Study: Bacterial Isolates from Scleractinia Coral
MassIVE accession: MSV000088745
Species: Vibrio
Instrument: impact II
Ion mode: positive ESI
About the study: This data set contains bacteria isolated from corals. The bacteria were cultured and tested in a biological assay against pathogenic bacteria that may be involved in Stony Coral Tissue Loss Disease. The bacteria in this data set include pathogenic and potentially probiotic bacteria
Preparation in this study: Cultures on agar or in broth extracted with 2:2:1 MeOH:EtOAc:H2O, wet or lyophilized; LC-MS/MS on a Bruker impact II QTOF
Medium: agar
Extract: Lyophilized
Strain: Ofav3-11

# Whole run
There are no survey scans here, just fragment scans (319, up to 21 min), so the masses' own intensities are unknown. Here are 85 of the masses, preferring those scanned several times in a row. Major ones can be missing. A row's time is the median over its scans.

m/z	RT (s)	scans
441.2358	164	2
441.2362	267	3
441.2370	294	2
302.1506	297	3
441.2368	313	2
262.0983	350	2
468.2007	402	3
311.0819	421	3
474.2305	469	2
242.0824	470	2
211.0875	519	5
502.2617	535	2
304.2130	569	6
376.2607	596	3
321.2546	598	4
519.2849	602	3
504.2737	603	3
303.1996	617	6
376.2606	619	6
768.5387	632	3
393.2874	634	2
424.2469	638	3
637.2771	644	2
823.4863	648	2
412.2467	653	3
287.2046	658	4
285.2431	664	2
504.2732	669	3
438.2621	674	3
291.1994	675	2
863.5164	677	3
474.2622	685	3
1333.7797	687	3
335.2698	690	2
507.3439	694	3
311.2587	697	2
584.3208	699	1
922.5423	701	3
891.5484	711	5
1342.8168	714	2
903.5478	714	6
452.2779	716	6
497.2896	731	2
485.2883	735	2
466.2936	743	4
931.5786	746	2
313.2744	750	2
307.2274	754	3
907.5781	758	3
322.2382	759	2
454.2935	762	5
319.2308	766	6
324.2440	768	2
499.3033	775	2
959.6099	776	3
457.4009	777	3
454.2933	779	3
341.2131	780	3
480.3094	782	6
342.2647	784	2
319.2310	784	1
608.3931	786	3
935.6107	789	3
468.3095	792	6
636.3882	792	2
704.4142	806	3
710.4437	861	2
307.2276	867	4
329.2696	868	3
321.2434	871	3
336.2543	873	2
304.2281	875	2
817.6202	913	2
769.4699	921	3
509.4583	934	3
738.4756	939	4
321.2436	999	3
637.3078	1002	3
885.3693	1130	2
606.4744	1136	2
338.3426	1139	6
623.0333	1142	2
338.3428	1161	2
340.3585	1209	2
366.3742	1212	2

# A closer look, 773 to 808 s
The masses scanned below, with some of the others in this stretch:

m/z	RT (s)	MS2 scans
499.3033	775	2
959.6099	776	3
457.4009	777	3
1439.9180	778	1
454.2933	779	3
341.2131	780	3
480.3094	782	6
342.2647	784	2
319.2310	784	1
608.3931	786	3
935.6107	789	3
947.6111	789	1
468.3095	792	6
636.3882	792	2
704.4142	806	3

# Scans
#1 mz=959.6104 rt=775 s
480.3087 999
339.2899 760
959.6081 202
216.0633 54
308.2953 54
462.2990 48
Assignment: Ion formula probably C46H93N2O14P2+. Confidence 0.77. Likely class: Glycerophospholipids.
Annotated peaks:
  216.0633 C5H15NO6P+
  308.2953 C20H38NO+
  339.2899 C21H39O3+
  959.6081 C46H93N2O14P2+ (precursor)

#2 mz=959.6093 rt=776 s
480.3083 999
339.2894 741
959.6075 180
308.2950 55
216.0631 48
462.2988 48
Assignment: Ion formula probably C46H93N2O14P2+. Confidence 0.77. Likely class: Glycerophospholipids.
Annotated peaks:
  216.0631 C5H15NO6P+
  308.2950 C20H38NO+
  339.2894 C21H39O3+
  480.3083 C23H47NO7P+
  959.6075 C46H93N2O14P2+ (precursor)

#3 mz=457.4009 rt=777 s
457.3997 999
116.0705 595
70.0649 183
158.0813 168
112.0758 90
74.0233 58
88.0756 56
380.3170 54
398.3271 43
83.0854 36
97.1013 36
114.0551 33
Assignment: Ranked ion formulas (unconfirmed): C26H53N2O4+, score 0.80. Top candidate: [M+H]+ of C26H52N2O4. If C26H53N2O4+: assigned product ions: 398.3271 C23H44NO4+, 380.3170 C23H42NO3+, 158.0813 C7H12NO3+, 116.0705 C5H10NO2+, 114.0551 C5H8NO2+, 112.0758 C6H10NO+, 97.1013 C7H13+, 88.0756 C4H10NO+, 83.0854 C6H11+, 74.0233 C2H4NO2+, 70.0649 C4H8N+. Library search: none.

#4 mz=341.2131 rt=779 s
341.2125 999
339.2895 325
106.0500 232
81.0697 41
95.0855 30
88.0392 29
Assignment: Low-mass fragments fit 106.0500 C3H8NO3+, 95.0855 C7H11+, 88.0392 C3H6NO2+, 81.0697 C6H9+. Formula: undetermined. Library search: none.

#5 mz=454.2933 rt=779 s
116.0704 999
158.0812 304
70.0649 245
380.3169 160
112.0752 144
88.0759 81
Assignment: Ranked ion formulas (unconfirmed): C21H45NO7P+, score 0.66. Top candidate: [M+H]+ of C21H44NO7P. If C21H45NO7P+: assigned product ions: 158.0812 C7H12NO3+, 116.0704 C5H10NO2+, 112.0752 C6H10NO+, 88.0759 C4H10NO+, 70.0649 C4H8N+. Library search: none.

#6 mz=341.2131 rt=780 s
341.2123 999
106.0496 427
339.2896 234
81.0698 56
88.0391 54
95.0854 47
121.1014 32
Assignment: Low-mass fragments fit 121.1014 C9H13+, 106.0496 C3H8NO3+, 95.0854 C7H11+, 88.0391 C3H6NO2+, 81.0698 C6H9+. Formula: undetermined. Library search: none.

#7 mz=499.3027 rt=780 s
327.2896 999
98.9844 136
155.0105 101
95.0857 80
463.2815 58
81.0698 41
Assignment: Tentatively the lipid LPG 17:0 (C23H47O9P, [M+H]+). Confidence 0.95.
Annotated peaks:
  81.0698 C6H9+
  95.0857 C7H11+
  98.9844 H4O4P+
  155.0105 C3H8O5P+
  327.2896 C20H39O3+
  463.2815 C23H44O7P+

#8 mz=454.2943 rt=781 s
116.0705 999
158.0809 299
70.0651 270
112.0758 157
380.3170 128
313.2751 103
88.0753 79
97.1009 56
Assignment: Precursor loses C2H8NO4P to 313.2751. Low-mass fragments fit 158.0809 C7H12NO3+, 116.0705 C5H10NO2+, 112.0758 C6H10NO+, 97.1009 C7H13+, 88.0753 C4H10NO+, 70.0651 C4H8N+. Ranked ion formulas (unconfirmed): C21H45NO7P+, score 0.46; C28H40NO4+, score 0.31. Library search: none.

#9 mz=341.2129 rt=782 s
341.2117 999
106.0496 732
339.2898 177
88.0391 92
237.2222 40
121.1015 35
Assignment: Low-mass fragments fit 106.0496 C3H8NO3+, 88.0391 C3H6NO2+. Formula: undetermined. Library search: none.

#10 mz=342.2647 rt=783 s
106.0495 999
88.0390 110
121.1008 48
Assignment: The ion is C19H36NO4+. Confidence 1.00. Likely class: Carboxylic acids and derivatives.
Annotated peaks:
  88.0390 C3H6NO2+
  106.0495 C3H8NO3+
  121.1008 C9H13+

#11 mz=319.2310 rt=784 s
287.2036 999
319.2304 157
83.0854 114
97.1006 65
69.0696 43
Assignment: Precursor loses CH4O to 287.2036. Low-mass fragments fit 97.1006 C7H13+, 83.0854 C6H11+. Ranked ion formulas (unconfirmed): C17H35O3S+, score 0.44. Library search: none.

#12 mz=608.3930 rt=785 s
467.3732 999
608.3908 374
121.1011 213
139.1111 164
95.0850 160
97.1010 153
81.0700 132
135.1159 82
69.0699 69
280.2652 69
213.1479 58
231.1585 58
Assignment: The ion is C30H59NO9P+. Confidence 0.95. Likely class: Glycerophospholipids.
Annotated peaks:
  69.0699 C5H9+
  81.0700 C6H9+
  95.0850 C7H11+
  97.1010 C7H13+
  121.1011 C9H13+
  135.1159 C10H15+
  139.1111 C9H15O+
  213.1479 C12H21O3+
  231.1585 C12H23O4+
  467.3732 C28H51O5+
  608.3908 C30H59NO9P+ (precursor)

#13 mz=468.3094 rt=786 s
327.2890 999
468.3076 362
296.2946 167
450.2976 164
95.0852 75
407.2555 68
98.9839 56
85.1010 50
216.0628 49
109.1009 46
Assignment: lysophosphatidylethanolamine; LPE 17:0; C22H46NO7P; [M+H]+. Branching and the place of the chain on the backbone are not determined.
Annotated peaks:
  85.1010 C6H13+
  95.0852 C7H11+
  98.9839 H4O4P+
  109.1009 C8H13+
  216.0628 C5H15NO6P+
  296.2946 C19H38NO+
  327.2890 C20H39O3+
  407.2555 C20H40O6P+
  450.2976 C22H45NO6P+
  468.3076 C22H47NO7P+ (precursor)

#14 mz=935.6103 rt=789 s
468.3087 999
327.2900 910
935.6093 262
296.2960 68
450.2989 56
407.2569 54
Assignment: Elutes with scan 13, and together they fit one molecule, C22H46NO7P, as [M+H]+ there and [2M+H]+ here. That would make the ion C44H93N2O14P2+.
Annotated peaks:
  327.2900 C20H39O3+
  935.6093 C44H93N2O14P2+ (precursor)

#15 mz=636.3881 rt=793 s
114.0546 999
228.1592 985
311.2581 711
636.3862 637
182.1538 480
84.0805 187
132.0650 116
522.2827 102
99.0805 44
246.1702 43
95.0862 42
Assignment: Ion C31H59NO10P+, likely [M+H]+ of C31H58NO10P; structure open. Confidence 0.98. Likely class: Glycerophospholipids.
Annotated peaks:
  84.0805 C5H10N+
  95.0862 C7H11+
  99.0805 C6H11O+
  114.0546 C5H8NO2+
  132.0650 C5H10NO3+
  182.1538 C11H20NO+
  228.1592 C12H22NO3+
  246.1702 C12H24NO4+
  311.2581 C19H35O3+
  522.2827 C24H45NO9P+
  636.3862 C31H59NO10P+ (precursor)
Ranked candidates for C31H58NO10P [M+H]+:
  45% CCCCCCC=CCCCCCCCC(=O)OCC(O)COP(=O)(O)OCC(NC(=O)CCCCCCCC)C(=O)O
  55% other

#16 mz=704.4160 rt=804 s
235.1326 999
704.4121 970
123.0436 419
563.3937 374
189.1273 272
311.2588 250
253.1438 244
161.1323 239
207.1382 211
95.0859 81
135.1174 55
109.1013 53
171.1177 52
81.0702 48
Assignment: Ion formula probably C35H63NO11P+. Confidence 0.81. Likely class: Glycerophospholipids.
Annotated peaks:
  81.0702 C6H9+
  95.0859 C7H11+
  109.1013 C8H13+
  123.0436 C7H7O2+
  135.1174 C10H15+
  161.1323 C12H17+
  189.1273 C13H17O+
  207.1382 C13H19O2+
  235.1326 C14H19O3+
  253.1438 C14H21O4+
  311.2588 C19H35O3+
  563.3937 C33H55O7+
  704.4121 C35H63NO11P+ (precursor)

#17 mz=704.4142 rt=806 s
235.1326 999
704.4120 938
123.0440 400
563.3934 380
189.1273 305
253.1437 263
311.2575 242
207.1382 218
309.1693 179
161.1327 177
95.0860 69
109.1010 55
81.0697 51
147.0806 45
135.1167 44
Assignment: Ion formula probably C35H63NO11P+. Confidence 0.81. Likely class: Glycerophospholipids.
Annotated peaks:
  81.0697 C6H9+
  95.0860 C7H11+
  109.1010 C8H13+
  123.0440 C7H7O2+
  135.1167 C10H15+
  147.0806 C10H11O+
  161.1327 C12H17+
  189.1273 C13H17O+
  207.1382 C13H19O2+
  235.1326 C14H19O3+
  253.1437 C14H21O4+
  309.1693 C17H25O5+
  311.2575 C19H35O3+
  563.3934 C33H55O7+
  704.4120 C35H63NO11P+ (precursor)

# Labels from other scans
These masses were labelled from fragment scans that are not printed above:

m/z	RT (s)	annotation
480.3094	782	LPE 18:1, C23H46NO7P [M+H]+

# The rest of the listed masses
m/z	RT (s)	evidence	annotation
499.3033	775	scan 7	tentatively LPG 17:0, C23H47O9P [M+H]+
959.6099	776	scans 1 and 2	tentatively C46H93N2O14P2+
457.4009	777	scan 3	unknown
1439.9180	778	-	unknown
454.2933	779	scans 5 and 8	unknown
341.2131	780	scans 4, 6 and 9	unknown
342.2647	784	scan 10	C19H36NO4+
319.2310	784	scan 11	unknown
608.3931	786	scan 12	C30H59NO9P+
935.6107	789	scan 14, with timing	probably [2M+H]+ of the molecule that gives 468.3095 (LPE 17:0)
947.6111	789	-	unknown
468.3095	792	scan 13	LPE 17:0, C22H46NO7P [M+H]+
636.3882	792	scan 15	probably C31H58NO10P [M+H]+
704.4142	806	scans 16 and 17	tentatively C35H63NO11P+

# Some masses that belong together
- At 792 s, 2 masses probably come from one molecule, LPE 17:0 (C22H46NO7P): 468.3095 [M+H]+ and 935.6107 [2M+H]+.